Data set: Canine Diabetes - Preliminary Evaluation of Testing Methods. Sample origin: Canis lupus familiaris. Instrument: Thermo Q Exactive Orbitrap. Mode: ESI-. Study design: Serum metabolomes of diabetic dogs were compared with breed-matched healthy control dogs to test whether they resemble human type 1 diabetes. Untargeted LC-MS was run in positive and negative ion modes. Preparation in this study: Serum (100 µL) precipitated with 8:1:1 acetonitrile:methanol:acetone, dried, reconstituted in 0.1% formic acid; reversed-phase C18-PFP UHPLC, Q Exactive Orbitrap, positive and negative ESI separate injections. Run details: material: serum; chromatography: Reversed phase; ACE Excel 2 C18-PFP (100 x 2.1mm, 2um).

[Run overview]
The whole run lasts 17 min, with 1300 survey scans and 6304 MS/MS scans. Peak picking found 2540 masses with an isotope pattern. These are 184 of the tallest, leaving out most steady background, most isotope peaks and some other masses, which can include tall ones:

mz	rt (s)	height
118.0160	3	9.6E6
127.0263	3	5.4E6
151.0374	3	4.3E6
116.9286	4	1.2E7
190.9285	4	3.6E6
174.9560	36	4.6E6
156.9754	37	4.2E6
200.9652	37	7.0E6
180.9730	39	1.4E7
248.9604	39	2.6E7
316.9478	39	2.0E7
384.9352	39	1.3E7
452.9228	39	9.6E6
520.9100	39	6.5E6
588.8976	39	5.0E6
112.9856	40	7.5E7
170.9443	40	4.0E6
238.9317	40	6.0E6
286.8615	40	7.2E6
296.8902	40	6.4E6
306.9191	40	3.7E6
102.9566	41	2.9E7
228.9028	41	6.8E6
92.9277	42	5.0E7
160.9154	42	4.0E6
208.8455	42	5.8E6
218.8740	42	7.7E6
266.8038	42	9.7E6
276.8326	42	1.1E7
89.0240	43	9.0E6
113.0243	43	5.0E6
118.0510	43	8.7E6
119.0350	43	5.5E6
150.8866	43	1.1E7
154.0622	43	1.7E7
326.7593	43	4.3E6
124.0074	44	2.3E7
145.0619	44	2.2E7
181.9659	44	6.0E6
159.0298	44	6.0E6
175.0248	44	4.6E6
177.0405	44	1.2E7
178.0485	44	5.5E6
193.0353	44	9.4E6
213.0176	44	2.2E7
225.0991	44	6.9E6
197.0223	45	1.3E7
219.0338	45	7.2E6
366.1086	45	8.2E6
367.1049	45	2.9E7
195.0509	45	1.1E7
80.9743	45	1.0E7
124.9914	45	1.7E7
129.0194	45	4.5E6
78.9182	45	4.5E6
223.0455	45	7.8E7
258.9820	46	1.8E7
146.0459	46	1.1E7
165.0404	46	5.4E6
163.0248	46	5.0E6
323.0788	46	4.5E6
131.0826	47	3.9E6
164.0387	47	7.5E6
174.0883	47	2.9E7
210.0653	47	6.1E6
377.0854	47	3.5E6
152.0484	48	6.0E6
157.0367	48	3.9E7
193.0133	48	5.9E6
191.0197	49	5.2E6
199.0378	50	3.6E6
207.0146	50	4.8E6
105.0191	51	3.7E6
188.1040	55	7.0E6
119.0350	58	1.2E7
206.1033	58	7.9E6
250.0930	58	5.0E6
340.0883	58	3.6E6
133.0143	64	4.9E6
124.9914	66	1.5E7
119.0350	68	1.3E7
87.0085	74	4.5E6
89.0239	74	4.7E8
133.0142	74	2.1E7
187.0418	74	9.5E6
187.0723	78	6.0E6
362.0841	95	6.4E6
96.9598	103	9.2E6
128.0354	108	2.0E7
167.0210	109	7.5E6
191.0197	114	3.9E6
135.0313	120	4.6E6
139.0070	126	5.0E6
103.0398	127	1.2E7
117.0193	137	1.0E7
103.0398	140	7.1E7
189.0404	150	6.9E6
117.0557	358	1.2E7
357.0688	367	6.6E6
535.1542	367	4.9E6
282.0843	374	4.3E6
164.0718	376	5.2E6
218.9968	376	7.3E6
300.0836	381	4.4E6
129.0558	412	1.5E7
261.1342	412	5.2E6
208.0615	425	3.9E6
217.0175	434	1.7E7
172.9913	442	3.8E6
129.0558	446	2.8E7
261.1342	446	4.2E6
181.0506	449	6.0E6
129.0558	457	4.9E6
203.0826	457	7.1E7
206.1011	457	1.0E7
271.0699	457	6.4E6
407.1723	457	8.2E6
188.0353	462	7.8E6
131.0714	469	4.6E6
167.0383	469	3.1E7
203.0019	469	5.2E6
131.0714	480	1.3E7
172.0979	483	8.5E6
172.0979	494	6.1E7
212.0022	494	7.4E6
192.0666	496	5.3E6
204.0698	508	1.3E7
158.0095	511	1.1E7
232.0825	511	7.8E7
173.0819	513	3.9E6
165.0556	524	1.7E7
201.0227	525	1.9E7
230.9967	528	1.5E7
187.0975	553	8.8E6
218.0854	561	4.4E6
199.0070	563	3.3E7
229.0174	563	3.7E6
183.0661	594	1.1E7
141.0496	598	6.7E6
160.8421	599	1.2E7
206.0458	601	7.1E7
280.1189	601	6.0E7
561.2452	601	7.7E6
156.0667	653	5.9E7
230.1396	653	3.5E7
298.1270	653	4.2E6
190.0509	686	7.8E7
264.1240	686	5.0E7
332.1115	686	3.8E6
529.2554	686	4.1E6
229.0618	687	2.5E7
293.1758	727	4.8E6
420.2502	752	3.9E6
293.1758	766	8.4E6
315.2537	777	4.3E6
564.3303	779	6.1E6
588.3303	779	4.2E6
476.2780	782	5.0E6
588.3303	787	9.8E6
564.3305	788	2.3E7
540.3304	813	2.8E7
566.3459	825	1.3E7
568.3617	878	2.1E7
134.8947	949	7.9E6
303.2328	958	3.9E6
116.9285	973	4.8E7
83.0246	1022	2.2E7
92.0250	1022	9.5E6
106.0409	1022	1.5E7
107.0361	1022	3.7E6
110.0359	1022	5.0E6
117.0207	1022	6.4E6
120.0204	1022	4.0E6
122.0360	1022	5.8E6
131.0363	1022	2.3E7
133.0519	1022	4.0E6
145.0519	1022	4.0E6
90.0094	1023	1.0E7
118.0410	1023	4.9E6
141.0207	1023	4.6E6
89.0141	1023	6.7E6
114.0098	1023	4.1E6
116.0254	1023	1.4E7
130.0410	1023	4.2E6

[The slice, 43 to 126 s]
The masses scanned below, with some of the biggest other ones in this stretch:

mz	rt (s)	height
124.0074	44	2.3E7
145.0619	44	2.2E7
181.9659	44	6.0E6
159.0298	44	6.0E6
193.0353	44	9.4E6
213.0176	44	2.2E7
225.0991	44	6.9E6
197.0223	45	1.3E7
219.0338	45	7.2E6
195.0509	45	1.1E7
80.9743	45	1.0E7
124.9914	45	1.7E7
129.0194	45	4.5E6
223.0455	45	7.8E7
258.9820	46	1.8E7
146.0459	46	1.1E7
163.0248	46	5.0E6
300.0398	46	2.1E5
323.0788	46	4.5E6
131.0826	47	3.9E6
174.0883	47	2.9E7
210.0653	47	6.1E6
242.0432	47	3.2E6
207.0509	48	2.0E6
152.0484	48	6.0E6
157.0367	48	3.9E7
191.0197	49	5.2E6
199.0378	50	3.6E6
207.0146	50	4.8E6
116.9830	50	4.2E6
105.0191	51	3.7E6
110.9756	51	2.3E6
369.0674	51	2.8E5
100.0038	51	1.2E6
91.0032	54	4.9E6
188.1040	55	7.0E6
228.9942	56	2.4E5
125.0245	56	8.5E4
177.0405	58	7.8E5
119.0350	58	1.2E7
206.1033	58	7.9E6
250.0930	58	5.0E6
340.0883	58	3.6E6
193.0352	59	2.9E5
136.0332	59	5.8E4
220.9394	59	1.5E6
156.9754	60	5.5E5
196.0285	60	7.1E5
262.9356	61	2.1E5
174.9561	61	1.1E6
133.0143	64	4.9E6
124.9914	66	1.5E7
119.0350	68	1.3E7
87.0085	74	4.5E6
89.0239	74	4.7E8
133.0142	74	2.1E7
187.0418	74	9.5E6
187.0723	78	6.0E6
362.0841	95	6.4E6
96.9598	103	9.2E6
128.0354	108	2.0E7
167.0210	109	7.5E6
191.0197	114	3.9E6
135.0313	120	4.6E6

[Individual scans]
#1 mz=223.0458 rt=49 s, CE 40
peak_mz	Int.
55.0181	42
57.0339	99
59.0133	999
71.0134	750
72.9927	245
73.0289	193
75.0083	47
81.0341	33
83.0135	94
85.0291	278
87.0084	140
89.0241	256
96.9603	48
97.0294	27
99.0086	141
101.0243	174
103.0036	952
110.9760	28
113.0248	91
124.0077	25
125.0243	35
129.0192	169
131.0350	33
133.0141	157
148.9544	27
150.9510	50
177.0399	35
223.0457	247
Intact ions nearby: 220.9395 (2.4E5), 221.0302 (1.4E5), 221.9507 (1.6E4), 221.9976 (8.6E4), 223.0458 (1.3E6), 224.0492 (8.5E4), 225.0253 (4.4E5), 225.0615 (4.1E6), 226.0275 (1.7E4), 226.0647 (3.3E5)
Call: Composition C7H11O8-; not identified further. Confidence 1.00.
Annotated peaks: 55.0181: C3H3O-; 57.0339: C3H5O-; 59.0133: C2H3O2-; 71.0134: C3H3O2-; 72.9927: C2HO3-; 73.0289: C3H5O2-; 75.0083: C2H3O3-; 83.0135: C4H3O2-; 85.0291: C4H5O2-; 87.0084: C3H3O3-; 89.0241: C3H5O3-; 99.0086: C4H3O3-; 101.0243: C4H5O3-; 103.0036: C3H3O4-; 113.0248: C5H5O3-; 129.0192: C5H5O4- (loss of C2H6O4); 133.0141: C4H5O5- (loss of C3H6O3)

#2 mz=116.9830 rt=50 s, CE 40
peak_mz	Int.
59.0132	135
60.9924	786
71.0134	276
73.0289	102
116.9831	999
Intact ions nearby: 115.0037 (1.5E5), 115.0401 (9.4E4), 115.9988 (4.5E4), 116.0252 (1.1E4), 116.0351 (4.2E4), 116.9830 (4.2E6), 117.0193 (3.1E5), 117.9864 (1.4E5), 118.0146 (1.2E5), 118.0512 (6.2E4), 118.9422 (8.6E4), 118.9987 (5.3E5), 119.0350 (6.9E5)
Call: Likely formula C3H2O5 ([M-H]-, ion C3HO5-). Confidence 0.99.
Candidates for C3H2O5 [M-H]-, with the chance of each: O=C1OC(=O)C(O)O1 (in silico) 15%; carboxy 2-oxoacetate, O=CC(=O)OC(=O)O 12%; none of these 73%
Annotated peaks: 60.9924: CHO3- (loss of C2O2); 116.9831: C3HO5- precursor

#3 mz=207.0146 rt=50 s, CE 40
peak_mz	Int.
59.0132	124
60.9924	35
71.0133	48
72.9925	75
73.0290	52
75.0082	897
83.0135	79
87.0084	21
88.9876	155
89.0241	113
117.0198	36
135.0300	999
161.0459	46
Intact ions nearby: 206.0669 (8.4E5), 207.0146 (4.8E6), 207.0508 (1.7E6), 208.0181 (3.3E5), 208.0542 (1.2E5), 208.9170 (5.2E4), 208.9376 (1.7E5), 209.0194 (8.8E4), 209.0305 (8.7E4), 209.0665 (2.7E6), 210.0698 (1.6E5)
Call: Likely formula C6H8O8 ([M-H]-, ion C6H7O8-). Confidence 0.99.
Candidates for C6H8O8 [M-H]-, with the chance of each: 3,4-dihydroxy-2-oxalooxybutanoic acid, O=C(O)C(=O)OC(C(=O)O)C(O)CO 37%; 2,3-dihydroxy-4-oxalooxybutanoic acid, O=C(O)C(=O)OCC(O)C(O)C(=O)O (in silico) 7%; 2,4-dihydroxy-3-oxalooxybutanoic acid, O=C(O)C(=O)OC(CO)C(O)C(=O)O (in silico) 3%; none of these 53%
Annotated peaks: 59.0132: C2H3O2-; 71.0133: C3H3O2-; 72.9925: C2HO3-; 73.0290: C3H5O2-; 75.0082: C2H3O3-; 83.0135: C4H3O2-; 88.9876: C2HO4-; 89.0241: C3H5O3-; 135.0300: C4H7O5- (loss of C2O3)

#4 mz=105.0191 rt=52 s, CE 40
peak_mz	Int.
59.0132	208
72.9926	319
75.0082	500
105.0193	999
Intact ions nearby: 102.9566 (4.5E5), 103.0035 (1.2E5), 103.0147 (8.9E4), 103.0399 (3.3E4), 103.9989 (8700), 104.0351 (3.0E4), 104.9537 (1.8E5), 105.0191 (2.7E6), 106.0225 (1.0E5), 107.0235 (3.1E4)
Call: Composition C3H5O4-; not identified further. Confidence 1.00.
Annotated peaks: 59.0132: C2H3O2- (loss of CH2O2); 72.9926: C2HO3- (loss of CH4O); 75.0082: C2H3O3- (loss of CH2O); 105.0193: C3H5O4- precursor

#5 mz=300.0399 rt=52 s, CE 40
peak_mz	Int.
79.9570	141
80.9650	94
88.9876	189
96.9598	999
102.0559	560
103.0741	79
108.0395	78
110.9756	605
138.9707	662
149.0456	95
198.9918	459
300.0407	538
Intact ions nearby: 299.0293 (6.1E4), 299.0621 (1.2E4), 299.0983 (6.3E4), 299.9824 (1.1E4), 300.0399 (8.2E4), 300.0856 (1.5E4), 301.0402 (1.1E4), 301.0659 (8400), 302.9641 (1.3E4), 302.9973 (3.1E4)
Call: Likely formula C8H15NO9S ([M-H]-, ion C8H14NO9S-). Confidence 0.97. Likely class: Organooxygen compounds.
Candidates for C8H15NO9S [M-H]-, with the chance of each: N-Acetylglucosamine 6-sulfate, CC(=O)NC1C(O)OC(COS(=O)(=O)O)C(O)C1O 41%; CC(=O)NC1C(O)OC(CO)C(OS(=O)(=O)O)C1O 17%; N-Acetylgalactosamine 6-sulfate, CC(=O)NC(C=O)C(O)C(O)C(O)COS(=O)(=O)O 5%; CC(=O)NC1C(O)OC(CO)C(O)(S(=O)(=O)O)C1O 4%; CC(=O)NC(C=O)C(O)C(O)C(O)C(O)S(=O)(=O)O 4%; none of these 29%
Annotated peaks: 80.9650: HO3S-; 88.9876: C2HO4-; 96.9598: HO4S-; 102.0559: C4H8NO2-; 110.9756: CH3O4S-; 138.9707: C2H3O5S-; 149.0456: C5H9O5-; 198.9918: C4H7O7S-; 300.0407: C8H14NO9S- precursor

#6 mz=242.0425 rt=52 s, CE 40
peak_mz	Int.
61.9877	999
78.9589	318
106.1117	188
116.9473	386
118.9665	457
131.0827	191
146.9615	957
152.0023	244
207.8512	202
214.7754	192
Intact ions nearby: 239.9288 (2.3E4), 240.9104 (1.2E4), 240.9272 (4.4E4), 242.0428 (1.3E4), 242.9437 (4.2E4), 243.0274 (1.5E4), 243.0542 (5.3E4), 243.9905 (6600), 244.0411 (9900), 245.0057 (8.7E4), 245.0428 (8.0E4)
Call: Reads as inorganic or metal-containing ion. Confidence 0.65.

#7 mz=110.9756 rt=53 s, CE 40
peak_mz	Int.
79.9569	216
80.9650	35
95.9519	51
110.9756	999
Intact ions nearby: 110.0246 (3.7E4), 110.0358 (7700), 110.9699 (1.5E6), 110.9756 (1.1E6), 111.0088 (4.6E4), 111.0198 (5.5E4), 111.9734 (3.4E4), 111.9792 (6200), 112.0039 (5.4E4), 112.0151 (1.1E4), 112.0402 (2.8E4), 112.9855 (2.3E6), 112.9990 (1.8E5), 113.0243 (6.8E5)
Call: Likely Methyl bisulfate, COS(=O)(=O)O (CH4O4S, [M-H]-). Confidence 0.81. Likely class: Organic sulfuric acids and derivatives. The spectrum may be mixed.
Candidates for CH4O4S [M-H]-, with the chance of each: Methyl bisulfate, COS(=O)(=O)O 81%; none of these 19%
Annotated peaks: 80.9650: HO3S- (loss of CH2O); 110.9756: CH3O4S- precursor

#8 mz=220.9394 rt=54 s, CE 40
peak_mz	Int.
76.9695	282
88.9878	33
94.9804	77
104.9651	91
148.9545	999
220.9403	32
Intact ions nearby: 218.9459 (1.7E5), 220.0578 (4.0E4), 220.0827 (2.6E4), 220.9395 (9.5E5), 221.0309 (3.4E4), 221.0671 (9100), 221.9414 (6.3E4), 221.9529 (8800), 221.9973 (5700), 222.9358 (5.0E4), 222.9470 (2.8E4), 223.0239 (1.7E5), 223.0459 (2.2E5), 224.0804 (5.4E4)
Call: Reads as inorganic or metal-containing ion. Confidence 0.80.

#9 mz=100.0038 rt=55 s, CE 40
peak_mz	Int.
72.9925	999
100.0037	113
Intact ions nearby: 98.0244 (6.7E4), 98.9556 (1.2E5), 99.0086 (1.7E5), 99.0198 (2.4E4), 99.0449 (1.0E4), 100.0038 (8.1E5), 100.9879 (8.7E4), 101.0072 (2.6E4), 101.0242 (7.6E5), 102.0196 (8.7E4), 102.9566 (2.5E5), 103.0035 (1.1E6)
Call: Likely formula C3H3NO3 ([M-H]-, ion C3H2NO3-). This scan alone may not settle the call. Confidence 0.72.
Candidates for C3H3NO3 [M-H]-, with the chance of each: 2-cyano-2-hydroxyacetic acid, N#CC(O)C(=O)O (in silico) 11%; 4-hydroxy-2H-1,2-oxazol-5-one, O=c1o[nH]cc1O 3%; none of these 86%
Annotated peaks: 72.9925: C2HO3- (loss of HCN); 100.0037: C3H2NO3- precursor

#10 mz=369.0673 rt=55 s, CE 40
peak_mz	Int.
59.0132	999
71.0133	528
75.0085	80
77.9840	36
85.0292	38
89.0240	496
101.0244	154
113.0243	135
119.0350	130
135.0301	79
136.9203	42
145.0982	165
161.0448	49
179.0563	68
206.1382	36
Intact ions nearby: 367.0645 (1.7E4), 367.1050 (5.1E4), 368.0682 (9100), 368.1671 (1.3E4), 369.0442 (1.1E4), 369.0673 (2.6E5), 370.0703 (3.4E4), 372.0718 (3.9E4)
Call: Likely formula C12H18O13 ([M-H]-, ion C12H17O13-). Confidence 0.99.
Annotated peaks: 59.0132: C2H3O2-; 71.0133: C3H3O2-; 75.0085: C2H3O3-; 89.0240: C3H5O3-; 101.0244: C4H5O3-; 113.0243: C5H5O3-; 119.0350: C4H7O4-; 135.0301: C4H7O5-; 161.0448: C6H9O5-; 179.0563: C6H11O6-

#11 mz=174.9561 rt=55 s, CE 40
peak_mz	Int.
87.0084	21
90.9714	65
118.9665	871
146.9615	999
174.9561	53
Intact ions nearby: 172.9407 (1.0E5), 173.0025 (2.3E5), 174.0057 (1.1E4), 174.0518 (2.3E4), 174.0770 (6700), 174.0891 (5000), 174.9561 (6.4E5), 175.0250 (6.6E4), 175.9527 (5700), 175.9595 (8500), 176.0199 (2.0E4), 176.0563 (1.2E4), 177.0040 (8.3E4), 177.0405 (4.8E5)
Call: Probably not a sample metabolite as such: calcium adduct ion, CaC3H3O6-. Confidence 0.89.

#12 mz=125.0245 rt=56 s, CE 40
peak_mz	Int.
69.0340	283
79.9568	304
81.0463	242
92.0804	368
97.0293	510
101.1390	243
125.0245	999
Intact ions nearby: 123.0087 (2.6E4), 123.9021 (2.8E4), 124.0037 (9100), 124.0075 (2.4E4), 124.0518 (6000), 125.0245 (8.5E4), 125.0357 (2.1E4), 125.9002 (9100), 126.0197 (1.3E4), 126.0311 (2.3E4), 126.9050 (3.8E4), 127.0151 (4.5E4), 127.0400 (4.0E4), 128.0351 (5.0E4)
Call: Likely formula C6H6O3 ([M-H]-, ion C6H5O3-).

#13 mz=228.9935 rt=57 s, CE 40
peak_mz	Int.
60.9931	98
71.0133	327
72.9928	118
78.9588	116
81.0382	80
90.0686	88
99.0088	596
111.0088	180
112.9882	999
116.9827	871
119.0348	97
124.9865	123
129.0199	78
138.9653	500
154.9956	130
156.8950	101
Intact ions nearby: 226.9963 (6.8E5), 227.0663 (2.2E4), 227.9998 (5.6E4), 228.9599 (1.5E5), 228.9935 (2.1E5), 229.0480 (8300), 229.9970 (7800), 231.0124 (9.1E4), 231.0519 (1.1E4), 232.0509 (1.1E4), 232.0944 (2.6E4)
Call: Tentative formulas, best first: C5H10O6PS- 0.10.

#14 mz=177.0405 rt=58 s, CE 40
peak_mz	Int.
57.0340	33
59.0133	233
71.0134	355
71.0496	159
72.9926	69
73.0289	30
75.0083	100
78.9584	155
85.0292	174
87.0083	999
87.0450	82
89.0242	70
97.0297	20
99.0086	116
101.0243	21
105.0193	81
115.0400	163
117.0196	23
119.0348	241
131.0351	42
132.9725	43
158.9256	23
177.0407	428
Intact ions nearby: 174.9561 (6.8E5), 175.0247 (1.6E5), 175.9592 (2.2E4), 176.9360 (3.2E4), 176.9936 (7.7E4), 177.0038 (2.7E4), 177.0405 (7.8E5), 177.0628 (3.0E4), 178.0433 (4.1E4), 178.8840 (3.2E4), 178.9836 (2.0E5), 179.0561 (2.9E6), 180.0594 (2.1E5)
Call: Composition C6H9O6-; not identified further. Confidence 1.00.
Annotated peaks: 59.0133: C2H3O2-; 71.0134: C3H3O2-; 71.0496: C4H7O-; 72.9926: C2HO3-; 75.0083: C2H3O3-; 85.0292: C4H5O2- (loss of C2H4O4); 87.0083: C3H3O3- (loss of C3H6O3); 87.0450: C4H7O2- (loss of C2H2O4); 89.0242: C3H5O3- (loss of C3H4O3); 99.0086: C4H3O3- (loss of C2H6O3); 105.0193: C3H5O4- (loss of C3H4O2); 115.0400: C5H7O3- (loss of CH2O3); 119.0348: C4H7O4- (loss of C2H2O2); 131.0351: C5H7O4- (loss of CH2O2); 177.0407: C6H9O6- precursor

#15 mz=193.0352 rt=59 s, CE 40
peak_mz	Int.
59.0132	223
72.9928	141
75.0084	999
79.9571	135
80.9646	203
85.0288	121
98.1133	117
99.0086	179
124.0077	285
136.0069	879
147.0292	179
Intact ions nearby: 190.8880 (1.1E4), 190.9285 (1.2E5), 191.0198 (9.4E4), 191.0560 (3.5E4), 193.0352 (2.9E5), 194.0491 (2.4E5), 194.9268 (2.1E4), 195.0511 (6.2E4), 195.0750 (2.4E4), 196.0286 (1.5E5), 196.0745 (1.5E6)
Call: Composition C6H9O7-; not identified further. Confidence 0.96.
Annotated peaks: 59.0132: C2H3O2-; 72.9928: C2HO3-; 75.0084: C2H3O3-; 85.0288: C4H5O2-; 99.0086: C4H3O3- (loss of C2H6O4); 147.0292: C5H7O5- (loss of CH2O2)

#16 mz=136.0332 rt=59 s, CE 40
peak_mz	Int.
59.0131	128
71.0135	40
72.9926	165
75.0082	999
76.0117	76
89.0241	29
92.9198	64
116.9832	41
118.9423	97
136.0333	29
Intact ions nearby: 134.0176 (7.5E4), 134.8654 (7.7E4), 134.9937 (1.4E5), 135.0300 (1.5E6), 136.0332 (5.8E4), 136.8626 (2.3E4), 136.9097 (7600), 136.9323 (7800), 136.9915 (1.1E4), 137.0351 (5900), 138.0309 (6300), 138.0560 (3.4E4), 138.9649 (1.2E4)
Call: Composition C4H7O5-; not identified further. Confidence 0.97. Likely class: Organooxygen compounds. What was isolated is the M+1 isotope of that ion.

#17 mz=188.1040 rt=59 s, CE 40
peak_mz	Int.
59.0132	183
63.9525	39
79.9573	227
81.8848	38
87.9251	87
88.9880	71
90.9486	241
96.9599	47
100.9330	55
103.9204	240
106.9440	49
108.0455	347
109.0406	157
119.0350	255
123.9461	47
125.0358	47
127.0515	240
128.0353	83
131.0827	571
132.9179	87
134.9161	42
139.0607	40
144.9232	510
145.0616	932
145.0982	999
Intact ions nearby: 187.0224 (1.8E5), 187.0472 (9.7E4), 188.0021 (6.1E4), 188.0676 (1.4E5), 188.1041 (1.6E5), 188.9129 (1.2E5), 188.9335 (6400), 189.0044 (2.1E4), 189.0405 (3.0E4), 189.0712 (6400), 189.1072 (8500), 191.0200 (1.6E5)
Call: Likely formula C7H15N3O3 ([M-H]-, ion C7H14N3O3-). Confidence 0.90. Likely class: Carboxylic acids and derivatives. The spectrum may be mixed.
Annotated peaks: 59.0132: C2H3O2-; 108.0455: C6H6NO-; 109.0406: C5H5N2O-; 125.0358: C5H5N2O2-; 127.0515: C5H7N2O2- (loss of C2H7NO); 128.0353: C5H6NO3- (loss of C2H8N2); 131.0827: C5H11N2O2- (loss of C2H3NO); 145.0616: C5H9N2O3- (loss of C2H5N); 145.0982: C6H13N2O2- (loss of HNCO)

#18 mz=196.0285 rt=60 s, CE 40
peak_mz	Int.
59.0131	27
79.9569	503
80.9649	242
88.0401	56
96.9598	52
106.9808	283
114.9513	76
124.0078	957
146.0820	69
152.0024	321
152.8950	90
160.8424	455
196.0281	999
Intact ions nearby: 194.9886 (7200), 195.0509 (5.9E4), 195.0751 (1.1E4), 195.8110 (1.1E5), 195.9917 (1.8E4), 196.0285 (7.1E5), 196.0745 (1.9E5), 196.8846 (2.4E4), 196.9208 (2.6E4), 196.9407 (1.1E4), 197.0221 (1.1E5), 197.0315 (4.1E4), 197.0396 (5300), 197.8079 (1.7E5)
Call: Likely formula C5H11NO5S ([M-H]-, ion C5H10NO5S-). Confidence 0.96. Likely class: Organic sulfonic acids and derivatives.
Candidates for C5H11NO5S [M-H]-, with the chance of each: 2-(2-hydroxypropanoylamino)ethanesulfonic acid, CC(O)C(=O)NCCS(=O)(=O)O (in silico) 23%; none of these 77%
Annotated peaks: 80.9649: HO3S-; 88.0401: C3H6NO2-; 96.9598: HO4S- (loss of C5H9NO); 106.9808: C2H3O3S- (loss of C3H7NO2); 124.0078: C2H6NO3S- (loss of C3H4O2); 152.0024: C3H6NO4S- (loss of C2H4O); 196.0281: C5H10NO5S- precursor

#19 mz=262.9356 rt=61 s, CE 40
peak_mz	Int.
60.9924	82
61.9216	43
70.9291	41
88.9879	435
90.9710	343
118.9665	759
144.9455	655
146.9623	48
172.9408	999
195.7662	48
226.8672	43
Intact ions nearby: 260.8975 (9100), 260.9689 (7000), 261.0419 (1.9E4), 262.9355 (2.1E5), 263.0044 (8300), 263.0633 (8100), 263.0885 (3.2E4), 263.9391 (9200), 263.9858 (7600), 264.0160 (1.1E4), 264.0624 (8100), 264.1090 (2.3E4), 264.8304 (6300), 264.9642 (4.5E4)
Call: Reads as inorganic or metal-containing ion. Confidence 0.80.

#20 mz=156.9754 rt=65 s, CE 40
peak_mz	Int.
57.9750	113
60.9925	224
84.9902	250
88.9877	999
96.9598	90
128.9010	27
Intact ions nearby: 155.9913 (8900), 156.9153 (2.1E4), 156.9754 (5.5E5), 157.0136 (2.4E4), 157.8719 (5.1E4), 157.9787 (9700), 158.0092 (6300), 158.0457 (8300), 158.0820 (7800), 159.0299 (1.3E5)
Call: Probably not a sample metabolite as such: magnesium adduct ion, MgC5H2O3Na-. Confidence 0.51.

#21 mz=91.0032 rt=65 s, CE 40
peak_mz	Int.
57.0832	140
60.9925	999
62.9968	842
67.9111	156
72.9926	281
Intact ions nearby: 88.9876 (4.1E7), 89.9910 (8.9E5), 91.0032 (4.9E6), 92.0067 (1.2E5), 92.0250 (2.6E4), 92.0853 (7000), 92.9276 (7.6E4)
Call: Mass differences fit H2O to 72.9926, CH2O to 60.9925.

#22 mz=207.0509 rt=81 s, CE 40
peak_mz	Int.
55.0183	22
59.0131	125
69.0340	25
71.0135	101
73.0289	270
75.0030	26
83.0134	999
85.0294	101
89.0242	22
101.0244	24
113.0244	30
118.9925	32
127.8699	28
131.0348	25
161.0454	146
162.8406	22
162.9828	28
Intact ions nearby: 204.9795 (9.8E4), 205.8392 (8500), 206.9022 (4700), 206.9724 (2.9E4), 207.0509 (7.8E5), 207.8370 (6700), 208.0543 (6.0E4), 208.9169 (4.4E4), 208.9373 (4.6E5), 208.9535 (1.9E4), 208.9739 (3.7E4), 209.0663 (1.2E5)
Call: Composition C7H11O7-; not identified further. Confidence 1.00.
Annotated peaks: 59.0131: C2H3O2-; 71.0135: C3H3O2-; 73.0289: C3H5O2-; 83.0134: C4H3O2-; 85.0294: C4H5O2-; 161.0454: C6H9O5- (loss of CH2O2)

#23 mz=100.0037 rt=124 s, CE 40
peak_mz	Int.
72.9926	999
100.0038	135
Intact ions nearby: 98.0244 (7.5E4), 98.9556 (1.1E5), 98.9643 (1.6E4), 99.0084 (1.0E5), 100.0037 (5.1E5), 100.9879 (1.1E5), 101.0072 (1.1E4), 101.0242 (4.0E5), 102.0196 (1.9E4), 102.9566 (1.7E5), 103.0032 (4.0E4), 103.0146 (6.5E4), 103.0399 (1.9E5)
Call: Best ion formula, uncertain: C3H2NO3-. Confidence 0.55.
Annotated peaks: 72.9926: C2HO3- (loss of HCN); 100.0038: C3H2NO3- precursor

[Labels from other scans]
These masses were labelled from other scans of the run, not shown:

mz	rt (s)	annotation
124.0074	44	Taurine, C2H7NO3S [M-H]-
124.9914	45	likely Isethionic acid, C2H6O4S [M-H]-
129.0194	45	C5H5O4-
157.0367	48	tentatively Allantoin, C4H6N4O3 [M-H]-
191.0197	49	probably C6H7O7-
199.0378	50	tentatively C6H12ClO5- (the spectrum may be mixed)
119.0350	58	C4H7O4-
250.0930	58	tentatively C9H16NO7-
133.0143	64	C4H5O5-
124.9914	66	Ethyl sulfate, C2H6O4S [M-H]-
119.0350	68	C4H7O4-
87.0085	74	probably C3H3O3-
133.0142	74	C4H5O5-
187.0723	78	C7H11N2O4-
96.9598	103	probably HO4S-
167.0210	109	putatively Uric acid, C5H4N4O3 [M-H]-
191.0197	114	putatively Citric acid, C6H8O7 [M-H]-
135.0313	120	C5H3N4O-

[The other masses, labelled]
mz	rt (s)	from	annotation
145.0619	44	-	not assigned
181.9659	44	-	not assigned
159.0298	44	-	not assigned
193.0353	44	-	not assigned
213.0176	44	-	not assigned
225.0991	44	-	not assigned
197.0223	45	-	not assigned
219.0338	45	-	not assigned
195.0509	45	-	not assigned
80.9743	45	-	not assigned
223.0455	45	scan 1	C7H11O8-
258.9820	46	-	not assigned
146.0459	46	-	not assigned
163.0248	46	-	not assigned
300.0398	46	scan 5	probably C8H15NO9S [M-H]-
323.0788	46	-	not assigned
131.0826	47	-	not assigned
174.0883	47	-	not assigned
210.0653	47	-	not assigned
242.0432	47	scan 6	probably an inorganic or metal-containing ion
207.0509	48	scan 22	C7H11O7-
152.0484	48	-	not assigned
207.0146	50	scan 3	probably C6H8O8 [M-H]-
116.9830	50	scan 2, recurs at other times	probably C3H2O5 [M-H]- (perhaps background, or a peak's tail)
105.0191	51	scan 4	C3H5O4-
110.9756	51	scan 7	likely Methyl bisulfate, CH4O4S [M-H]- (the spectrum may be mixed)
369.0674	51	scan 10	probably C12H18O13 [M-H]-
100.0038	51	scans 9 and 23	probably C3H3NO3 [M-H]-
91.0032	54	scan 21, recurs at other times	not assigned (perhaps background, or a peak's tail)
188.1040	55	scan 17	probably C7H15N3O3 [M-H]- (the spectrum may be mixed)
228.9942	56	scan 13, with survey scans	probably an isotope peak of 226.9963
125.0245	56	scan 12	probably C6H6O3 [M-H]-
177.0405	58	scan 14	C6H9O6-
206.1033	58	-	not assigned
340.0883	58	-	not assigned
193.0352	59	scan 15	C6H9O7-
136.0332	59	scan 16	perhaps an isotope peak of C4H7O5-
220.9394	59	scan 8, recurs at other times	probably an inorganic or metal-containing ion (perhaps background, or a peak's tail)
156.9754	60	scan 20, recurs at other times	probably a magnesium adduct ion (perhaps background, or a peak's tail)
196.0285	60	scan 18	probably C5H11NO5S [M-H]-
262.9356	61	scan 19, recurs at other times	probably an inorganic or metal-containing ion (perhaps background, or a peak's tail)
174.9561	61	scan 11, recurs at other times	probably a calcium adduct ion (perhaps background, or a peak's tail)
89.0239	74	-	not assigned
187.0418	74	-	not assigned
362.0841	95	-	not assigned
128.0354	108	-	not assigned